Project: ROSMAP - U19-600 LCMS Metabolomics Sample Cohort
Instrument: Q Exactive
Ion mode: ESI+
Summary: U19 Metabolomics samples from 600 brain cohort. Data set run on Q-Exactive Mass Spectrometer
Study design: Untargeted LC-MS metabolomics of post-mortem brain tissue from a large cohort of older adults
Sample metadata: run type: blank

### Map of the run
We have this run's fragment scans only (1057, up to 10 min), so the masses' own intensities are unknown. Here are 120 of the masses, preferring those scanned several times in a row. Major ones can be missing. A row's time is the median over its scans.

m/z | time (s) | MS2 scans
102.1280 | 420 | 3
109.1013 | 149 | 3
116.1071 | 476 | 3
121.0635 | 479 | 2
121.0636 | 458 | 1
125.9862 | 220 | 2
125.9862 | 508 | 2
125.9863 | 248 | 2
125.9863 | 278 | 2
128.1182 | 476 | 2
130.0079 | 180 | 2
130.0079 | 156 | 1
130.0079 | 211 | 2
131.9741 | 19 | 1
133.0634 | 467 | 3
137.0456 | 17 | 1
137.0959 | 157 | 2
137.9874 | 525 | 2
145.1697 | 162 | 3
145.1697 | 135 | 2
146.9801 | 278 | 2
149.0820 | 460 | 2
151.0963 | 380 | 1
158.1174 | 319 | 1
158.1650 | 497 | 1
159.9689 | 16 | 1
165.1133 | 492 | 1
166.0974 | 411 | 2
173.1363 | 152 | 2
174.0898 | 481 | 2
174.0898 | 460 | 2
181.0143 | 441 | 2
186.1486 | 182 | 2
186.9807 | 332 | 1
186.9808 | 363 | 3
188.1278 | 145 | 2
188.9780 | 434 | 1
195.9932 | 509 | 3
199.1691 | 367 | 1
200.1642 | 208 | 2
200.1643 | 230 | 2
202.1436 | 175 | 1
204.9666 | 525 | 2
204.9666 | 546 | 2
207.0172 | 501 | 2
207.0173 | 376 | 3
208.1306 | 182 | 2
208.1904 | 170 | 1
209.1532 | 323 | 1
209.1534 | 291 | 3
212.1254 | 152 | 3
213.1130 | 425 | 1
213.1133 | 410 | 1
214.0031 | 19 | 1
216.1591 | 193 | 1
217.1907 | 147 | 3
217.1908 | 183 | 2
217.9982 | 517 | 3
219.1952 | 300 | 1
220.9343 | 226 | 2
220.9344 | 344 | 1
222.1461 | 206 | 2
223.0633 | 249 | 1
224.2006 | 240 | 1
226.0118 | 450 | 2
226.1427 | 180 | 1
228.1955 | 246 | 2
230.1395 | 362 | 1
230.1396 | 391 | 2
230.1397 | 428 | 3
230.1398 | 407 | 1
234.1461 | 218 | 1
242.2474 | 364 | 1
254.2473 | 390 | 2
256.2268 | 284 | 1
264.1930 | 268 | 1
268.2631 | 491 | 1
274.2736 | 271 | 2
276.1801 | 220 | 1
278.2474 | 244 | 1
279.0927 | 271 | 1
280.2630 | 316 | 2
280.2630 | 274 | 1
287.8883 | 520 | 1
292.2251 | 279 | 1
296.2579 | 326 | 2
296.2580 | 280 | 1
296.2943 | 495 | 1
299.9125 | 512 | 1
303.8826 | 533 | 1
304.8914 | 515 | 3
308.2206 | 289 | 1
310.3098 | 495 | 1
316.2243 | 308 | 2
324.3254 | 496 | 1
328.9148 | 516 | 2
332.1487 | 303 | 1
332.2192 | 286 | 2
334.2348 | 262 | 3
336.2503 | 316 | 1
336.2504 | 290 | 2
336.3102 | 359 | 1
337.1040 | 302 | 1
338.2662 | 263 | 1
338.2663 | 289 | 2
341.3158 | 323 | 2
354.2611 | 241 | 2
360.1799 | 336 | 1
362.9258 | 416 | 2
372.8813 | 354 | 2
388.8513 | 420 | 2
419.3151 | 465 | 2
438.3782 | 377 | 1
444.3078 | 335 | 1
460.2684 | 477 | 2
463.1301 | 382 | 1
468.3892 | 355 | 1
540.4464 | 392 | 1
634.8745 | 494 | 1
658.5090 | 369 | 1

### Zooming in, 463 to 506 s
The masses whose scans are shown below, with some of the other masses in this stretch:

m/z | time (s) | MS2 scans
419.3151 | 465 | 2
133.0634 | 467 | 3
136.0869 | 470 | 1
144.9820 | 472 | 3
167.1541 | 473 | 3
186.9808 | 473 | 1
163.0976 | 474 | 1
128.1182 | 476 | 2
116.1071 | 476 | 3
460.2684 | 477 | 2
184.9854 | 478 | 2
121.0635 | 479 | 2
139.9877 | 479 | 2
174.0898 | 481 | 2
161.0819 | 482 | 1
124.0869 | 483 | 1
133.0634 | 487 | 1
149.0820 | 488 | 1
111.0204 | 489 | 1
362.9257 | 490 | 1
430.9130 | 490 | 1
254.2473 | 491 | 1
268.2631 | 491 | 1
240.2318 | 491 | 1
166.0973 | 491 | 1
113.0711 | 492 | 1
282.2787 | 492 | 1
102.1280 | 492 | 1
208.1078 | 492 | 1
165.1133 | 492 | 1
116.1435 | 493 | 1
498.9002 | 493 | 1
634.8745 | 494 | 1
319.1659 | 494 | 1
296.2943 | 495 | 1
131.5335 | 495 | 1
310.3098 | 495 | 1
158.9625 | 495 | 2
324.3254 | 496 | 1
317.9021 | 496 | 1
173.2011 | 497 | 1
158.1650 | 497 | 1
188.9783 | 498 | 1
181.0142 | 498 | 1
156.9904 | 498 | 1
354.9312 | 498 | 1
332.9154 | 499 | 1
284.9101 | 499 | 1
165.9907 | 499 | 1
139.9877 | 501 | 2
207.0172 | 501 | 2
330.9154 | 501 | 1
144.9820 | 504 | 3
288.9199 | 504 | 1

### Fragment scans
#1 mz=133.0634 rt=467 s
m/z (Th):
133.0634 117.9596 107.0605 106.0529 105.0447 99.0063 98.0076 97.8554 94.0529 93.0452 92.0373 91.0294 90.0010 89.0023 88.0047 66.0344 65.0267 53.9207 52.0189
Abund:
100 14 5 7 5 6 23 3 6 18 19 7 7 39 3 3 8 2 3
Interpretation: Neutral losses: HCN to 106.0529.

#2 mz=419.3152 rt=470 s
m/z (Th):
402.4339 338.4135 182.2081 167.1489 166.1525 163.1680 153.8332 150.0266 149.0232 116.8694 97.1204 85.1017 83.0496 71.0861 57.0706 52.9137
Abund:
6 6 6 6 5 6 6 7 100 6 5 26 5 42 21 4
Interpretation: Ranked ion formulas (unconfirmed): C26H43O4+, score 0.72. Top candidate: [M+H]+ of C26H42O4. Assuming C26H43O4+: fragments: 149.0232 C8H5O3+, 85.1017 C6H13+, 83.0496 C5H7O+, 71.0861 C5H11+, 57.0706 C4H9+.

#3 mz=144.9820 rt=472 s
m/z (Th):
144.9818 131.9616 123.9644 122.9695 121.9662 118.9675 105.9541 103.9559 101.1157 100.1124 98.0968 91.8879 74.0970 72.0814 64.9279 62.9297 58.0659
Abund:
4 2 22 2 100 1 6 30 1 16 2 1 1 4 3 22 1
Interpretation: Likely inorganic or metal-containing ion.

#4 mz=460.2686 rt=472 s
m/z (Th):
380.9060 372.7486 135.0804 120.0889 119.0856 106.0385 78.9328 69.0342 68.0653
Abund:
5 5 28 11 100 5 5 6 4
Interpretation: Best ion formula, uncertain: C26H38NO6+. A better scan would help confirm this.
Annotated peaks: m/z 69.0342 C4H5O+ | m/z 119.0856 C9H11+ | m/z 135.0804 C9H11O+

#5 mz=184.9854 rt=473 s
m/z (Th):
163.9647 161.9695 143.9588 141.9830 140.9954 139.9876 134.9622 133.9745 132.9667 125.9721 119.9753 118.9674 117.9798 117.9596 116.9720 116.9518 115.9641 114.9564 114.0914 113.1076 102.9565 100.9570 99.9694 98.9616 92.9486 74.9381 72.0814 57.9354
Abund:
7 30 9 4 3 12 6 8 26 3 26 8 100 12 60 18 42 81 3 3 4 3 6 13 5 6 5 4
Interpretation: Likely inorganic or metal-containing ion. A better scan would help confirm this.

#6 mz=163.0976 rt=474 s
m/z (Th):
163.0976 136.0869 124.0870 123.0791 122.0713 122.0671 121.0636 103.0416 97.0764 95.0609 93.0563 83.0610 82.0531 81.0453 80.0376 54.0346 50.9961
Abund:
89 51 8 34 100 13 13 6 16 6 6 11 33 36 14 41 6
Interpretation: Composition C8H11N4+; not identified further.
Annotated peaks: m/z 54.0346 C3H4N+ (loss of C5H7N3) | m/z 80.0376 C4H4N2+• | m/z 81.0453 C4H5N2+ (loss of C4H6N2) | m/z 83.0610 C4H7N2+ (loss of C4H4N2) | m/z 95.0609 C5H7N2+ (loss of C3H4N2) | m/z 97.0764 C5H9N2+ (loss of C3H2N2) | m/z 121.0636 C6H7N3+• | m/z 122.0713 C6H8N3+ (loss of C2H3N) | m/z 123.0791 C6H9N3+• | m/z 124.0870 C6H10N3+ (loss of C2HN) | m/z 136.0869 C7H10N3+ (loss of HCN) | m/z 163.0976 precursor

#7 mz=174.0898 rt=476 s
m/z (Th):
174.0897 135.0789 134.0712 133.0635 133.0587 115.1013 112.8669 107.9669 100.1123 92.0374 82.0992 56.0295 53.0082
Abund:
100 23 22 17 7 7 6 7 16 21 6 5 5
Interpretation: Unassigned.

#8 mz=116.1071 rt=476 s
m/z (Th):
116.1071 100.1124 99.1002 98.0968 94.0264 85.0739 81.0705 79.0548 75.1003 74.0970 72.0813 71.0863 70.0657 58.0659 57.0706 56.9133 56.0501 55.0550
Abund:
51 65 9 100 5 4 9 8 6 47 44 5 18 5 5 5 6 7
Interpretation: Composition C6H14NO+; not identified further.
Annotated peaks: m/z 55.0550 C4H7+ (loss of C2H7NO) | m/z 56.0501 C3H6N+ (loss of C3H8O) | m/z 57.0706 C4H9+ (loss of C2H5NO) | m/z 58.0659 C3H8N+ (loss of C3H6O) | m/z 70.0657 C4H8N+ (loss of C2H6O) | m/z 71.0863 C5H11+ (loss of CH3NO) | m/z 72.0813 C4H10N+ (loss of C2H4O) | m/z 74.0970 C4H12N+ (loss of C2H2O) | m/z 81.0705 C6H9+ (loss of H2O + NH3) | m/z 98.0968 C6H12N+ (loss of H2O) | m/z 116.1071 precursor

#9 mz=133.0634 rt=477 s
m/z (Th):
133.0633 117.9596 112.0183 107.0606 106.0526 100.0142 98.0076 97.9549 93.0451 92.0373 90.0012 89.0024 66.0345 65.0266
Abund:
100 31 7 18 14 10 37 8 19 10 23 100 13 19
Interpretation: Neutral losses: HCN to 106.0526.

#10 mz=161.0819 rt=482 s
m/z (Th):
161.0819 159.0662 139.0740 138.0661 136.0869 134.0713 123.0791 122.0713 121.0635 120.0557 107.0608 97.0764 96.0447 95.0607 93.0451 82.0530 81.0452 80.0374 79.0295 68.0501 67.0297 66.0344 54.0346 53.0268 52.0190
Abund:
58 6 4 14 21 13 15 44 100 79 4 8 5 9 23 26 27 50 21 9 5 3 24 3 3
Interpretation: Composition C8H9N4+; not identified further.
Annotated peaks: m/z 54.0346 C3H4N+ (loss of C5H5N3) | m/z 67.0297 C3H3N2+ (loss of C5H6N2) | m/z 68.0501 C4H6N+ (loss of C4H3N3) | m/z 79.0295 C4H3N2+ (loss of C4H6N2) | m/z 80.0374 C4H4N2+• | m/z 81.0452 C4H5N2+ (loss of C4H4N2) | m/z 93.0451 C5H5N2+ (loss of C3H4N2) | m/z 95.0607 C5H7N2+ (loss of C3H2N2) | m/z 120.0557 C6H6N3+ (loss of C2H3N) | m/z 121.0635 C6H7N3+• | m/z 122.0713 C6H8N3+ (loss of C2HN) | m/z 134.0713 C7H8N3+ (loss of HCN) | m/z 161.0819 precursor

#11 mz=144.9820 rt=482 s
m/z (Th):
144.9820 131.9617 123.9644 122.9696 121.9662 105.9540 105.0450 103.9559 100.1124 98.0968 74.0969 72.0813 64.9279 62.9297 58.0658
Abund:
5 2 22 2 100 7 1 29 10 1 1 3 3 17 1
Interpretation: Likely inorganic or metal-containing ion.

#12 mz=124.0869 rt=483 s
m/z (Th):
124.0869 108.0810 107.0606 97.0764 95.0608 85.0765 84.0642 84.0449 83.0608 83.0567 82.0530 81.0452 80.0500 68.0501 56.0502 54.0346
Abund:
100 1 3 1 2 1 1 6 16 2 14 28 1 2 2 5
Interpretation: Composition C6H10N3+; not identified further.
Annotated peaks: m/z 54.0346 C3H4N+ (loss of C3H6N2) | m/z 56.0502 C3H6N+ (loss of C3H4N2) | m/z 68.0501 C4H6N+ (loss of C2H4N2) | m/z 81.0452 C4H5N2+ (loss of C2H5N) | m/z 83.0608 C4H7N2+ (loss of C2H3N) | m/z 95.0608 C5H7N2+ (loss of CH3N) | m/z 97.0764 C5H9N2+ (loss of HCN) | m/z 107.0606 C6H7N2+ (loss of NH3) | m/z 124.0869 precursor

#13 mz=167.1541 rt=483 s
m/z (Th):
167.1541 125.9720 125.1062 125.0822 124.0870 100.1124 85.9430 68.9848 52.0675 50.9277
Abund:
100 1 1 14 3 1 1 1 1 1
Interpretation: Unknown.

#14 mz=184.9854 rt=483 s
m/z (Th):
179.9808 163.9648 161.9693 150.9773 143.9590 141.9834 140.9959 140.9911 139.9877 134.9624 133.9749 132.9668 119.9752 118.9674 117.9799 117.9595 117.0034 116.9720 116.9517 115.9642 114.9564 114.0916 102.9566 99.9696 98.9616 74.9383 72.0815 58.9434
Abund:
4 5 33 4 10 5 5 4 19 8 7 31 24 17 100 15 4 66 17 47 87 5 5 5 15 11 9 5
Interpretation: Likely inorganic or metal-containing ion. A better scan would help confirm this.

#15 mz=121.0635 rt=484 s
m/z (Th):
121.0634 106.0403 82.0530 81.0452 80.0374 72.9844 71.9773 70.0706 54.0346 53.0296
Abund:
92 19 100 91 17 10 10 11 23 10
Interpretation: No confident match or formula.

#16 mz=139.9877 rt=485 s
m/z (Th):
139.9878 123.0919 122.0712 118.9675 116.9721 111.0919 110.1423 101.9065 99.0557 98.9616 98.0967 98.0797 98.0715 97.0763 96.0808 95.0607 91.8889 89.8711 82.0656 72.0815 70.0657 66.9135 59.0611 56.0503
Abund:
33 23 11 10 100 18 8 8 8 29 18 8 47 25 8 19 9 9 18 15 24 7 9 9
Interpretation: Likely inorganic or metal-containing ion. A better scan would help confirm this.

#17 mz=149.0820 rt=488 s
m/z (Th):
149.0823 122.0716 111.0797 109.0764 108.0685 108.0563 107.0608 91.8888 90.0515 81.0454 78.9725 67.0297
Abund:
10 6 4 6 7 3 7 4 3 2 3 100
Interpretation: Composition C7H9N4+; not identified further.
Annotated peaks: m/z 67.0297 C3H3N2+ (loss of C4H6N2) | m/z 107.0608 C6H7N2+ (loss of CH2N2) | m/z 109.0764 C6H9N2+ (loss of CN2) | m/z 122.0716 C6H8N3+ (loss of HCN) | m/z 149.0823 precursor

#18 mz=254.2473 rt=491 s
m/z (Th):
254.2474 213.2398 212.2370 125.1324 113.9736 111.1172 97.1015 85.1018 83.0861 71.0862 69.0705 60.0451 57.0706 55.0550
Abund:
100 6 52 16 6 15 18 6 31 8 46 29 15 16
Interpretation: Composition C16H32NO+; not identified further.
Annotated peaks: m/z 55.0550 C4H7+ (loss of C12H25NO) | m/z 57.0706 C4H9+ (loss of C12H23NO) | m/z 60.0451 C2H6NO+ (loss of C14H26) | m/z 69.0705 C5H9+ (loss of C11H23NO) | m/z 71.0862 C5H11+ (loss of C11H21NO) | m/z 83.0861 C6H11+ (loss of C10H21NO) | m/z 85.1018 C6H13+ (loss of C10H19NO) | m/z 97.1015 C7H13+ (loss of C9H19NO) | m/z 111.1172 C8H15+ (loss of C8H17NO) | m/z 125.1324 C9H17+ (loss of C7H15NO) | m/z 212.2370 C14H30N+ (loss of C2H2O) | m/z 254.2474 precursor

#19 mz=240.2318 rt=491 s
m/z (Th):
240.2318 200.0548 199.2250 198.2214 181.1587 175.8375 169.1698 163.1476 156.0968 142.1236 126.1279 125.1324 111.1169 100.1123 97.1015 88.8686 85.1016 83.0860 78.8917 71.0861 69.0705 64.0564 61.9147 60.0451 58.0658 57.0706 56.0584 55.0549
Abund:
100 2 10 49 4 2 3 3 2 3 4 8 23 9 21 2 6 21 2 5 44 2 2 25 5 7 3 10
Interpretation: Composition C15H30NO+; not identified further.
Annotated peaks: m/z 55.0549 C4H7+ (loss of C11H23NO) | m/z 57.0706 C4H9+ (loss of C11H21NO) | m/z 58.0658 C3H8N+ (loss of C12H22O) | m/z 60.0451 C2H6NO+ (loss of C13H24) | m/z 69.0705 C5H9+ (loss of C10H21NO) | m/z 71.0861 C5H11+ (loss of C10H19NO) | m/z 83.0860 C6H11+ (loss of C9H19NO) | m/z 85.1016 C6H13+ (loss of C9H17NO) | m/z 97.1015 C7H13+ (loss of C8H17NO) | m/z 100.1123 C6H14N+ (loss of C9H16O) | m/z 111.1169 C8H15+ (loss of C7H15NO) | m/z 125.1324 C9H17+ (loss of C6H13NO) | m/z 126.1279 C8H16N+ (loss of C7H14O) | m/z 142.1236 C8H16NO+ (loss of C7H14) | m/z 163.1476 C12H19+ | m/z 181.1587 C12H21O+ (loss of C3H9N) | m/z 198.2214 C13H28N+ (loss of C2H2O) | m/z 240.2318 precursor

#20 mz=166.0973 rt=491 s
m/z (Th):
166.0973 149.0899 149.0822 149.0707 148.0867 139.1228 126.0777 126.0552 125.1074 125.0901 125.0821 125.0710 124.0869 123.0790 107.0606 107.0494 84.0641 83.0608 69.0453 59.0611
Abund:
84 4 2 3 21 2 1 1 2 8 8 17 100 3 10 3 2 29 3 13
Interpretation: Composition C8H12N3O+; not identified further.
Annotated peaks: m/z 59.0611 C2H7N2+ (loss of C6H5NO) | m/z 83.0608 C4H7N2+ (loss of C4H5NO) | m/z 107.0606 C6H7N2+ (loss of C2H5NO) | m/z 124.0869 C6H10N3+ (loss of C2H2O) | m/z 125.0710 C6H9N2O+ (loss of C2H3N) | m/z 148.0867 C8H10N3+ (loss of H2O) | m/z 166.0973 precursor

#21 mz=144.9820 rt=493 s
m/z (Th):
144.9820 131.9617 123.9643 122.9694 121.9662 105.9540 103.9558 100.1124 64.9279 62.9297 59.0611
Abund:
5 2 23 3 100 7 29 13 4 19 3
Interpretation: Likely inorganic or metal-containing ion.

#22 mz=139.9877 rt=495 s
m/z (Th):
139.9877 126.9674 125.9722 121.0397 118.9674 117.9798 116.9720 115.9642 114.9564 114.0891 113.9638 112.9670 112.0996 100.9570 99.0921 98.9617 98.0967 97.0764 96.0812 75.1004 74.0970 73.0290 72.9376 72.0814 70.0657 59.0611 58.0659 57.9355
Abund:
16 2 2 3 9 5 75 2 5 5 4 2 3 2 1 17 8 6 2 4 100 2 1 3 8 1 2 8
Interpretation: Likely inorganic or metal-containing ion.

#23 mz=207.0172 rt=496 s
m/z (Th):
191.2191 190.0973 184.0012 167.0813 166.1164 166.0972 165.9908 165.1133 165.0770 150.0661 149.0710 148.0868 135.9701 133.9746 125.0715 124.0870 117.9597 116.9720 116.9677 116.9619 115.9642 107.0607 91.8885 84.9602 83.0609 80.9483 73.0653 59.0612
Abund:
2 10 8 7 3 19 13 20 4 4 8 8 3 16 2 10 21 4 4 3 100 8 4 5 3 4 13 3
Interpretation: Likely inorganic or metal-containing ion. A better scan would help confirm this.

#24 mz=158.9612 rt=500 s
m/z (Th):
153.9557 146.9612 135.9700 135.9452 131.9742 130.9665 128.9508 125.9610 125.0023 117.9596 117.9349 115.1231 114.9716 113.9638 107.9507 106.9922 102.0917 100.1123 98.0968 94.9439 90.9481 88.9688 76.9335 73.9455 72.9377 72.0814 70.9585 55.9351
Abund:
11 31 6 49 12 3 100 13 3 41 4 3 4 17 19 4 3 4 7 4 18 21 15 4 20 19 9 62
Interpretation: Likely inorganic or metal-containing ion.

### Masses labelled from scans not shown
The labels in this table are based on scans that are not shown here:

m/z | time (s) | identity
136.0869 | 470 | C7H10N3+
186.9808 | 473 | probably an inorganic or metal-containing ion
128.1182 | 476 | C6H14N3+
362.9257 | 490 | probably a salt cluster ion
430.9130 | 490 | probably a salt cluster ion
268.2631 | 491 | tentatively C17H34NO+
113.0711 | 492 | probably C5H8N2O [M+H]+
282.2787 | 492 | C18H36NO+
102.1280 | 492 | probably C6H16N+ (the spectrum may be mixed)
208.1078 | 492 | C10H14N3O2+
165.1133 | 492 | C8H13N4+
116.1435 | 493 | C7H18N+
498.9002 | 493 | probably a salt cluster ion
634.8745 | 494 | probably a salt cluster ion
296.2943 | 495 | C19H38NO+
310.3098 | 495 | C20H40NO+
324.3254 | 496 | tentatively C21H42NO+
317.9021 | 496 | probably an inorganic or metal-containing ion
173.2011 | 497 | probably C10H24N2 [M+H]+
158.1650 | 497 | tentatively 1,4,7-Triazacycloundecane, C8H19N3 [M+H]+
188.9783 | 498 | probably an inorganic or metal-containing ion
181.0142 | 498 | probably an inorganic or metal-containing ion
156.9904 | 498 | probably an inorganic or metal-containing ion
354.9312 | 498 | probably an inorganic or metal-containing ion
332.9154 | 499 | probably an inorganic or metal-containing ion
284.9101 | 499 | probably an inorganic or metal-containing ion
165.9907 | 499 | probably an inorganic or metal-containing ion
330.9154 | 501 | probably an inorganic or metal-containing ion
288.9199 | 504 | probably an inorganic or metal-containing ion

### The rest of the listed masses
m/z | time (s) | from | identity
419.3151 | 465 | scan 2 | unlabelled
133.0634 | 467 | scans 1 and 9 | unlabelled
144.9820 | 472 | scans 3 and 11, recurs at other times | probably an inorganic or metal-containing ion (perhaps background, or a peak's tail)
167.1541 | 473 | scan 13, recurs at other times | unlabelled (perhaps background, or a peak's tail)
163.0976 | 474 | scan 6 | C8H11N4+
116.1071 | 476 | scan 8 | C6H14NO+
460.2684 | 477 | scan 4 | tentatively C26H38NO6+
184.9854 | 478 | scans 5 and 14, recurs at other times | probably an inorganic or metal-containing ion (perhaps background, or a peak's tail)
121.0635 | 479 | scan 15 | unlabelled
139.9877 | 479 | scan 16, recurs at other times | probably an inorganic or metal-containing ion (perhaps background, or a peak's tail)
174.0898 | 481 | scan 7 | unlabelled
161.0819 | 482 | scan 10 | C8H9N4+
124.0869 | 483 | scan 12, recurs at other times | C6H10N3+ (perhaps background, or a peak's tail)
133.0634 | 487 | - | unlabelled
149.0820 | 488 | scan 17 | C7H9N4+
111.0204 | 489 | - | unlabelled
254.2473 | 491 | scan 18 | C16H32NO+
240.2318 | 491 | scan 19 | C15H30NO+
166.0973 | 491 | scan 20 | C8H12N3O+
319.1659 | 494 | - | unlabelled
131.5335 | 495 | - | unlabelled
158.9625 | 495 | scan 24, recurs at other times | probably an inorganic or metal-containing ion (perhaps background, or a peak's tail)
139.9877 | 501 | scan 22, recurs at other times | probably an inorganic or metal-containing ion (perhaps background, or a peak's tail)
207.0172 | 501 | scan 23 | probably an inorganic or metal-containing ion
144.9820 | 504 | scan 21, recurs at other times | probably an inorganic or metal-containing ion (perhaps background, or a peak's tail)